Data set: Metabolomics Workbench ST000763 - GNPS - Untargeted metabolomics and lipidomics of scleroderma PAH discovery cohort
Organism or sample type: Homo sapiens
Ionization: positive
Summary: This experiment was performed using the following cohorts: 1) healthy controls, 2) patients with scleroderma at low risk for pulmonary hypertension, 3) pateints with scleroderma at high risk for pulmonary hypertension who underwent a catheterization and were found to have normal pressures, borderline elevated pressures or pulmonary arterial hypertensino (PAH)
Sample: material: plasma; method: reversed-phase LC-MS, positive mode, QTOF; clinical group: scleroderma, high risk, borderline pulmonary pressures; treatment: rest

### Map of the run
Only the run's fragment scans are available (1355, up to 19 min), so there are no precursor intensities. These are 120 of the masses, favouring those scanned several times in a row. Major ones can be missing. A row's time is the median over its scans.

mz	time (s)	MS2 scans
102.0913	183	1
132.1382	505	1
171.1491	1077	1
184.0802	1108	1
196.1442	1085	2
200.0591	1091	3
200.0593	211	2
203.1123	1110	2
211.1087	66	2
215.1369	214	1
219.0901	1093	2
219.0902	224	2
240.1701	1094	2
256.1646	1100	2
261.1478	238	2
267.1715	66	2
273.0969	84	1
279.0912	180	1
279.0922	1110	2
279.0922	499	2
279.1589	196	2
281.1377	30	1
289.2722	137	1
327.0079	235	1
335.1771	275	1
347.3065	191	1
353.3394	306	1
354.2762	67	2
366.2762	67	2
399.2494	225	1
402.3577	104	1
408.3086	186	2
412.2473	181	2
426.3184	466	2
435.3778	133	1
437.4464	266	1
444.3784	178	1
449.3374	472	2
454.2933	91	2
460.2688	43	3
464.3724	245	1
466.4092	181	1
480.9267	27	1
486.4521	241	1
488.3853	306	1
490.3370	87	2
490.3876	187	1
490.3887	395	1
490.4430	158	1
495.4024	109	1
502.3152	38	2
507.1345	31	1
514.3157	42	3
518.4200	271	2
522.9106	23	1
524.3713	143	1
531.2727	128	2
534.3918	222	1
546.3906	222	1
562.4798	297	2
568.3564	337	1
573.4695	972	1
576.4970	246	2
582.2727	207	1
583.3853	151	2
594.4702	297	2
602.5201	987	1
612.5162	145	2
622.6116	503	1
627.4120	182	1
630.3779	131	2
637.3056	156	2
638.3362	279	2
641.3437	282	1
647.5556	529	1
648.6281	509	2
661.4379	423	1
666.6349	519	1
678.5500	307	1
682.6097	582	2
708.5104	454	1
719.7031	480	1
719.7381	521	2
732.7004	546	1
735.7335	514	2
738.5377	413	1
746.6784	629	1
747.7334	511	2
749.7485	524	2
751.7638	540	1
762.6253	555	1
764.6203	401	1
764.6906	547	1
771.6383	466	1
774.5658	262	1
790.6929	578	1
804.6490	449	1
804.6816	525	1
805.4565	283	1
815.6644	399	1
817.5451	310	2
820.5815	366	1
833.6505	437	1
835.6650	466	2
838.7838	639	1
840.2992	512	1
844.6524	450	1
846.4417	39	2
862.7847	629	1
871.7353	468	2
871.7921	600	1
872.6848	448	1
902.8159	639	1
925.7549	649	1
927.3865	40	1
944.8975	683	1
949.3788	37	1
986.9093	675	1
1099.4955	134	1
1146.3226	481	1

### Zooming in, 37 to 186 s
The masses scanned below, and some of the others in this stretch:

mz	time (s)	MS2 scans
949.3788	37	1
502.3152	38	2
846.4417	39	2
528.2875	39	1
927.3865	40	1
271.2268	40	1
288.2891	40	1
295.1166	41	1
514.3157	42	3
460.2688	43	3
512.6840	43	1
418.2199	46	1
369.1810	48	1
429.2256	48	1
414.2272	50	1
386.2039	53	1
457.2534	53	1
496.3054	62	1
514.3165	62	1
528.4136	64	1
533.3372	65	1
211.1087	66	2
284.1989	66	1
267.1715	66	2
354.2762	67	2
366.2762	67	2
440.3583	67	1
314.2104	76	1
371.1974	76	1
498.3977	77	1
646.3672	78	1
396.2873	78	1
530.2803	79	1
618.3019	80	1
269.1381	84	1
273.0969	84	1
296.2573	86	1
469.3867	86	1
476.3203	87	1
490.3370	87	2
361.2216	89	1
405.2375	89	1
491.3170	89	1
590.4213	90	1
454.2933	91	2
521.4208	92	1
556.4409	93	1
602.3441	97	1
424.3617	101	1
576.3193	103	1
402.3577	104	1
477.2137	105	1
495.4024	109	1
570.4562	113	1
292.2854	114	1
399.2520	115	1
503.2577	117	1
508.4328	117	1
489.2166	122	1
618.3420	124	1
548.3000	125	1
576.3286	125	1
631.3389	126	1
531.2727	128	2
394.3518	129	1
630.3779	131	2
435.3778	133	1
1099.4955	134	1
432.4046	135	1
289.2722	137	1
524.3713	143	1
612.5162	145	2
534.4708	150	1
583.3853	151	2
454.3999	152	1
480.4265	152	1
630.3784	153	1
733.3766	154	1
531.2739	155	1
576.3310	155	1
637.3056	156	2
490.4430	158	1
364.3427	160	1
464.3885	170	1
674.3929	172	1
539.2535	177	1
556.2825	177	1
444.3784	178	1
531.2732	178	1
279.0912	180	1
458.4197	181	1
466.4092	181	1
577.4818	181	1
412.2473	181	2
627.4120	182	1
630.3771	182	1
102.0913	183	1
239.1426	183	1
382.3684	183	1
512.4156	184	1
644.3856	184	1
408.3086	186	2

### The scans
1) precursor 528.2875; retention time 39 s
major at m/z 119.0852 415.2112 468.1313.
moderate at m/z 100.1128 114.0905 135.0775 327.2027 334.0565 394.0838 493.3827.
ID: Low-mass fragments fit 119.0852 C9H11+, 100.1128 C6H14N+.

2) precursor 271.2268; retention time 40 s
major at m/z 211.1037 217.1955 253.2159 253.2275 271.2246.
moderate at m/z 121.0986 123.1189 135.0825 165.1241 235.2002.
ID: Losses from the precursor: H2O to 253.2159, 3 H2O to 217.1955.

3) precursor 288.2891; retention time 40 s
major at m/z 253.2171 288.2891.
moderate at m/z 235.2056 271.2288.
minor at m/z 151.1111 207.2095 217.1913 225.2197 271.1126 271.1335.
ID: Best ion formula, uncertain: C17H38NO2+.

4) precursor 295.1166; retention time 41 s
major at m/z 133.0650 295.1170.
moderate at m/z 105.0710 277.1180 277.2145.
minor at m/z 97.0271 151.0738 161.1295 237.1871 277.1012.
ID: Best ion formula, uncertain: C15H19O6+. Another ion of the same compound would help confirm this.
Peak formulas, by exact mass:
  m/z 133.0650 C9H9O+
  m/z 295.1170 C15H19O6+ precursor

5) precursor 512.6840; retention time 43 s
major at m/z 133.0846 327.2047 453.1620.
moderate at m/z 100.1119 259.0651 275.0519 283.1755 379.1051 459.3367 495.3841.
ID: Low-mass fragments fit 100.1119 C6H14N+.

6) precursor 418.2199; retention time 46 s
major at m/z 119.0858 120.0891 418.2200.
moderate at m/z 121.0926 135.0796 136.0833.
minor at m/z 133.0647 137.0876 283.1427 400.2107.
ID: Best ion formula, uncertain: C23H32NO6+. The call may need more than this one scan.

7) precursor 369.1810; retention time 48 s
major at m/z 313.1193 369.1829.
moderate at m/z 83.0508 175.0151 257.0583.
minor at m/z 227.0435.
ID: Best ion formula, uncertain: C21H25N2O4+. A better scan would help confirm this.
Peak formulas, by exact mass:
  m/z 313.1193 C17H17N2O4+
  m/z 369.1829 C21H25N2O4+ precursor

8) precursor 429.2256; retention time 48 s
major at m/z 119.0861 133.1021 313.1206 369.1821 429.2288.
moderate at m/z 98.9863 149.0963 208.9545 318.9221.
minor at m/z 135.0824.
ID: Low-mass fragments fit 133.1021 C10H13+, 119.0861 C9H11+.

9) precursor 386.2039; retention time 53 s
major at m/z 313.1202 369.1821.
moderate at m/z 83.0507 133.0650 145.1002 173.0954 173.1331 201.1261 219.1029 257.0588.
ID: Ion formula C23H29O5+; adduct and structure open. The selected precursor is its M+1 isotope peak.

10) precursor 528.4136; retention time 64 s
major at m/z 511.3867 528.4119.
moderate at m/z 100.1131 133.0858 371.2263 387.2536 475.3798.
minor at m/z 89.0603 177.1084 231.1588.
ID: Ion formula C26H58NO9+; adduct and structure open. Class: Organooxygen compounds.
Peak formulas, by exact mass:
  m/z 89.0603 C4H9O2+
  m/z 133.0858 C6H13O3+
  m/z 231.1588 C12H23O4+
  m/z 371.2263 C16H35O9+
  m/z 511.3867 C26H55O9+
  m/z 528.4119 C26H58NO9+ precursor

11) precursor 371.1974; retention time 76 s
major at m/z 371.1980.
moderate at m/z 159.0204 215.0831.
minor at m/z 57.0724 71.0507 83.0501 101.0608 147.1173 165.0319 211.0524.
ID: Likely metal adduct ion.

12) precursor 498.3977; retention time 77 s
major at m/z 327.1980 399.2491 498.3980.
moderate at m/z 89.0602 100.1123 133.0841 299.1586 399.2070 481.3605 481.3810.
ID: Ion formula C25H56NO8+; adduct and structure open. A better scan would help confirm this.

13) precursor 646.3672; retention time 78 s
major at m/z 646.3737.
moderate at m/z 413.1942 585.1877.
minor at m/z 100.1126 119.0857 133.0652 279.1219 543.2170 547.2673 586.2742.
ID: Low-mass fragments fit 119.0857 C9H11+, 100.1126 C6H14N+.

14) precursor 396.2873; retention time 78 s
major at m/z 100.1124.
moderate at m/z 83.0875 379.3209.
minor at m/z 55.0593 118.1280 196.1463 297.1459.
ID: Candidate ion formulas, none certain: C19H43NO5P+ 0.22. Low-mass fragments fit 100.1124 C6H14N+.

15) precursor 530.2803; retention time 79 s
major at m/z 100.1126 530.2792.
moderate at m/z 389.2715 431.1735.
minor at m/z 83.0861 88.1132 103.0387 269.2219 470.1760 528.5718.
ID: Low-mass fragments fit 103.0387 C4H7O3+, 100.1126 C6H14N+, 83.0861 C6H11+.

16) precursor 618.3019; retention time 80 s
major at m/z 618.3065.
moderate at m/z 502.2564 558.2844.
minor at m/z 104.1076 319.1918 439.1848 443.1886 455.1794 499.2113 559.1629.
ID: Losses from the precursor: C2H4O2 to 558.2844. Low-mass fragments fit 104.1076 C5H14NO+.

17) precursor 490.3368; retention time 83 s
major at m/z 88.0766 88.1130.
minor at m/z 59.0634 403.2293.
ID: Candidate ion formulas, none certain: C25H48NO8+ 0.31. Low-mass fragments fit 88.1130 C5H14N+, 88.0766 C4H10NO+.

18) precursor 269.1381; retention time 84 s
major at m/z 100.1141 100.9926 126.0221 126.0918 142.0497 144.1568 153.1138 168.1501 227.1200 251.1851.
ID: Best ion formula, uncertain: C14H21O5+. The call may need more than this one scan.

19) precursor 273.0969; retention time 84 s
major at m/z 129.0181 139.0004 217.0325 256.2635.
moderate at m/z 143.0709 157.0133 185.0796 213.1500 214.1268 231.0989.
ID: Best ion formula, uncertain: C12H17O7+. A better scan would help confirm this.

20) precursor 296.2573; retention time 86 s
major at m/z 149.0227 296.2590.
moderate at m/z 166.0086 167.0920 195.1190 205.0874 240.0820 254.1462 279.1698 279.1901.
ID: Best ion formula, uncertain: C18H34NO2+. A better scan would help confirm this.

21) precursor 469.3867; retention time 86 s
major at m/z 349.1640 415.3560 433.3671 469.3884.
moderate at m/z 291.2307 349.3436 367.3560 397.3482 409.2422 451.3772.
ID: Best ion formula, uncertain: C28H53O5+. A better scan would help confirm this.
Peak formulas, by exact mass:
  m/z 367.3560 C24H47O2+
  m/z 397.3482 C28H45O+
  m/z 415.3560 C28H47O2+
  m/z 433.3671 C28H49O3+
  m/z 451.3772 C28H51O4+
  m/z 469.3884 C28H53O5+ precursor

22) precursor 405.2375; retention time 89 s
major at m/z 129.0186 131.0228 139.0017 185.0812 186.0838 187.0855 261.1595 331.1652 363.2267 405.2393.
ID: Candidate ion formulas, none certain: C22H33N2O5+ 0.17. Losses from the precursor: C2H2O to 363.2267.

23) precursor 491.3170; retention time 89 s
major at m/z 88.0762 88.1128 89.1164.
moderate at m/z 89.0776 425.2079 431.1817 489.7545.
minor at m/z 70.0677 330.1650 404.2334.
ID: Low-mass fragments fit 88.1128 C5H14N+, 88.0762 C4H10NO+.

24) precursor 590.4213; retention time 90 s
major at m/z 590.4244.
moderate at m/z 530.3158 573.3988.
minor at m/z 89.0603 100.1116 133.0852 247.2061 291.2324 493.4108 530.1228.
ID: Best ion formula, uncertain: C31H60NO9+. A better scan would help confirm this.
Candidates for C31H56O9 [M+NH4]+, with the chance of each:
  CCCCCCCCCc1ccc(OCCOCCOCCOCCOCCOCCOCCOCCO)cc1, p=0.25
  none of these, p=0.75
Peak formulas, by exact mass:
  m/z 247.2061 C17H27O+
  m/z 291.2324 C19H31O2+
  m/z 493.4108 C27H57O7+
  m/z 573.3988 C31H57O9+
  m/z 590.4244 C31H60NO9+ precursor

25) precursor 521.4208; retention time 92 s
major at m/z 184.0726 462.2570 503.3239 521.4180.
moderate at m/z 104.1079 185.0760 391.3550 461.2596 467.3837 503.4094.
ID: Losses from the precursor: H2O to 503.4094. Low-mass fragments fit 104.1079 C5H14NO+.

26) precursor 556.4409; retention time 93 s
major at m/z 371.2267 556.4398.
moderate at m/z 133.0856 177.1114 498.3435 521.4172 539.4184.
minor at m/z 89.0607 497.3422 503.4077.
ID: Tentatively Octaethylene glycol monododecyl ether, CCCCCCCCCCCCOCCOCCOCCOCCOCCOCCOCCOCCO or a related isomer (C28H58O9, [M+NH4]+). Class: Organooxygen compounds.
Peak formulas, by exact mass:
  m/z 89.0607 C4H9O2+
  m/z 133.0856 C6H13O3+
  m/z 177.1114 C8H17O4+
  m/z 371.2267 C16H35O9+
  m/z 539.4184 C28H59O9+
  m/z 556.4398 C28H62NO9+ precursor

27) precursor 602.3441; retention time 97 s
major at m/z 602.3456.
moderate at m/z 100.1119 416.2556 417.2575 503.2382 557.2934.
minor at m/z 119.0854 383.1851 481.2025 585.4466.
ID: Low-mass fragments fit 119.0854 C9H11+, 100.1119 C6H14N+.

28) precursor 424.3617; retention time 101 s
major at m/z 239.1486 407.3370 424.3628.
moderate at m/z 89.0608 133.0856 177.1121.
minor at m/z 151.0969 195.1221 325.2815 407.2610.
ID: Likely Laureth-5, CCCCCCCCCCCCOCCOCCOCCOCCOCCO or a close isomer (C22H46O6, [M+NH4]+).
Peak formulas, by exact mass:
  m/z 239.1486 C10H23O6+
  m/z 407.3370 C22H47O6+
  m/z 424.3628 C22H50NO6+ precursor

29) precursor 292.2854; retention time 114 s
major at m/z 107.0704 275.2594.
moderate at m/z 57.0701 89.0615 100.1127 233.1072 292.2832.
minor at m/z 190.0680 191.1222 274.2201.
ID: Tentatively 2-(2-dodecoxyethoxy)ethanol, CCCCCCCCCCCCOCCOCCO or a related isomer (C16H34O3, [M+NH4]+).
Peak formulas, by exact mass:
  m/z 57.0701 C4H9+
  m/z 107.0704 C4H11O3+
  m/z 275.2594 C16H35O3+
  m/z 292.2832 C16H38NO3+ precursor

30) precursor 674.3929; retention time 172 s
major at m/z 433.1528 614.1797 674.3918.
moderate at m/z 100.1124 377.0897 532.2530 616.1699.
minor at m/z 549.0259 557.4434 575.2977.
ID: Low-mass fragments fit 100.1124 C6H14N+.

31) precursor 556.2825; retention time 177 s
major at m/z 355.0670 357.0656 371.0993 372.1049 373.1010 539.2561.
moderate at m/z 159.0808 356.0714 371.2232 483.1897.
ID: Ion C25H47N3NaO5S2+; neutral C25H47N3O5S2, RDBE 4; structure open.
Peak formulas, by exact mass:
  m/z 159.0808 C11H11O+
  m/z 357.0656 C13H20NNaO5S2+•
  m/z 539.2561 C25H44N2NaO5S2+

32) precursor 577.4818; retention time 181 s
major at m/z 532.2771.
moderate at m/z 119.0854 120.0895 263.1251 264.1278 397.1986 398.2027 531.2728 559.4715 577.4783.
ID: Best ion formula, uncertain: C36H65O5+. A better scan would help confirm this. Much of the strong signal is not assigned to this ion.

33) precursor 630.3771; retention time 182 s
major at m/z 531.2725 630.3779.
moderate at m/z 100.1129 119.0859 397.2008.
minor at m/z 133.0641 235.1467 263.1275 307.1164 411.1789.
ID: Candidate ion formulas, none certain: C32H57NO9P+ 0.30; C39H52NO6+ 0.20. Low-mass fragments fit 119.0859 C9H11+, 100.1129 C6H14N+.

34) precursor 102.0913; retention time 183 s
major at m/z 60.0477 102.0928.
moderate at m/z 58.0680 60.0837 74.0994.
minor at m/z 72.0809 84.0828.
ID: Best ion formula, uncertain: C5H12NO+.

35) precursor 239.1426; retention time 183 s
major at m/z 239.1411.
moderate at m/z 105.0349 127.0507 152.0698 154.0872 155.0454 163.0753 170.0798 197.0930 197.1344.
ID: Unassigned.

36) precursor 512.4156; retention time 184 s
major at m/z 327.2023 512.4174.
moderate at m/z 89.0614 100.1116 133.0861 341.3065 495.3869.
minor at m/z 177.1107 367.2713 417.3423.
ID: Best ion formula, uncertain: C26H58NO8+. A better scan would help confirm this.
Peak formulas, by exact mass:
  m/z 133.0861 C6H13O3+
  m/z 327.2023 C14H31O8+
  m/z 367.2713 C18H39O7+
  m/z 495.3869 C26H55O8+
  m/z 512.4174 C26H58NO8+ precursor

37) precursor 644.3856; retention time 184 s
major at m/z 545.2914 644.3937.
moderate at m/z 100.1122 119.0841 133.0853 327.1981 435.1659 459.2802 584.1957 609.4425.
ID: Low-mass fragments fit 100.1122 C6H14N+.

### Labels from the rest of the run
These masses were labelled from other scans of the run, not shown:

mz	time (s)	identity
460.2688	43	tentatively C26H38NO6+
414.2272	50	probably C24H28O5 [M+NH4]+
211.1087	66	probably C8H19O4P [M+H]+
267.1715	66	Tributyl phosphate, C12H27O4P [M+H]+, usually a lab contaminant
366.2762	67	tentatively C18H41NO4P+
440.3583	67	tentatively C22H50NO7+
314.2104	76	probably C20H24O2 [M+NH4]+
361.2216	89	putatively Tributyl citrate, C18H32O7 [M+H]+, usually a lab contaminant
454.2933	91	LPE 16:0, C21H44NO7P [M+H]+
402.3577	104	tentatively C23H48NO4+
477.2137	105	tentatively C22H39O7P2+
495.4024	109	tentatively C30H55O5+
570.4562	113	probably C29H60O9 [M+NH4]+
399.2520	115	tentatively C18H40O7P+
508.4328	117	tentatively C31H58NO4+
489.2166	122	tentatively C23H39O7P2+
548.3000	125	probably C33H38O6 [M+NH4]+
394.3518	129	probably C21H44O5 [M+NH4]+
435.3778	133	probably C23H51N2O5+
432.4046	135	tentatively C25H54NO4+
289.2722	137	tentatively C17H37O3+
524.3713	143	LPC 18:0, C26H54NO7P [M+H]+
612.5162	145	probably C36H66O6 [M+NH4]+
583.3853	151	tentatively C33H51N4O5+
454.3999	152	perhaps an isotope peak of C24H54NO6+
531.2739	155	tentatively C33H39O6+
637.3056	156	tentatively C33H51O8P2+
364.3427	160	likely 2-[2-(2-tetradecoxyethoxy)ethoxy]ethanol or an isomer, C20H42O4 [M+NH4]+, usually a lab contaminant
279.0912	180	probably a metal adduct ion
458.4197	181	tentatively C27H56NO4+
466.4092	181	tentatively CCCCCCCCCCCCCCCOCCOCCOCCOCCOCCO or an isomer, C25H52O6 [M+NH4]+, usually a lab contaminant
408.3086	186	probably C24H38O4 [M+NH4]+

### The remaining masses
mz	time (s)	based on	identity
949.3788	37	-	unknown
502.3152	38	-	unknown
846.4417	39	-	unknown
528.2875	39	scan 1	unknown
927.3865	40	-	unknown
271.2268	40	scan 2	unknown
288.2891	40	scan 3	tentatively C17H38NO2+
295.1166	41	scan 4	tentatively C15H19O6+
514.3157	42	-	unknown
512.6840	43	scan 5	unknown
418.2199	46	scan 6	tentatively C23H32NO6+
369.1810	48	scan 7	tentatively C21H25N2O4+
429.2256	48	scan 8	unknown
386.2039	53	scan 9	perhaps an isotope peak of C23H29O5+
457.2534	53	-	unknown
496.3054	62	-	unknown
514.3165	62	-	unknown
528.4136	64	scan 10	C26H58NO9+
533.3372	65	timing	probably [2M+H]+ of the molecule that gives 267.1715 (Tributyl phosphate), usually a lab contaminant
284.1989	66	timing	probably [M+NH4]+ of the molecule that gives 267.1715 (Tributyl phosphate), usually a lab contaminant
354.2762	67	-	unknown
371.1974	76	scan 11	probably a metal adduct ion
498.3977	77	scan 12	probably C25H56NO8+
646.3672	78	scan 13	unknown
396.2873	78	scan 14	unknown
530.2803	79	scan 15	unknown
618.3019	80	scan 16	unknown
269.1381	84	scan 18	tentatively C14H21O5+
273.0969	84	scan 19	tentatively C12H17O7+
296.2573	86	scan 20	tentatively C18H34NO2+
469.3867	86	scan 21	tentatively C28H53O5+
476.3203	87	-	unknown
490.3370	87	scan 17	unknown
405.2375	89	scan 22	unknown
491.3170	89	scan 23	unknown
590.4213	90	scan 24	tentatively C31H60NO9+
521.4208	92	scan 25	unknown
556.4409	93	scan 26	tentatively Octaethylene glycol monododecyl ether or an isomer, C28H58O9 [M+NH4]+, usually a lab contaminant
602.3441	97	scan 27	unknown
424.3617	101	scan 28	likely Laureth-5 or an isomer, C22H46O6 [M+NH4]+, usually a lab contaminant
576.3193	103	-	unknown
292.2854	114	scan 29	tentatively 2-(2-dodecoxyethoxy)ethanol or an isomer, C16H34O3 [M+NH4]+, usually a lab contaminant
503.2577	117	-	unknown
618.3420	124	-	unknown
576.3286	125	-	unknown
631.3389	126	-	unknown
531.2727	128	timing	probably [M+H]+ of the molecule that gives 548.3000 (C33H38O6)
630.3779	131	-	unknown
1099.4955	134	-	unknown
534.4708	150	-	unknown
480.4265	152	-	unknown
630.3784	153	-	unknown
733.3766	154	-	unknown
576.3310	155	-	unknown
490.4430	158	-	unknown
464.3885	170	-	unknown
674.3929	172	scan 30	unknown
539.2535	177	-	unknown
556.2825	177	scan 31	C25H47N3NaO5S2+
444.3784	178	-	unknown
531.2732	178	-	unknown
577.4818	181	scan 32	tentatively C36H65O5+ (the spectrum may be mixed)
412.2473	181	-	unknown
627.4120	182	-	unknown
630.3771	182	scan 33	unknown
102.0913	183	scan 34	tentatively C5H12NO+
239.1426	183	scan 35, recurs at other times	unknown (perhaps background, or a peak's tail)
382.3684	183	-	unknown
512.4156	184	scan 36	tentatively C26H58NO8+
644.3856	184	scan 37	unknown

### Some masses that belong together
- At 66 s, 3 masses probably come from one molecule, Tributyl phosphate (C12H27O4P), usually a lab contaminant: 267.1715 [M+H]+, 284.1989 [M+NH4]+ and 533.3372 [2M+H]+.
- At 125 s, 2 masses probably come from one molecule, C33H38O6: 548.3000 [M+NH4]+ and 531.2727 [M+H]+.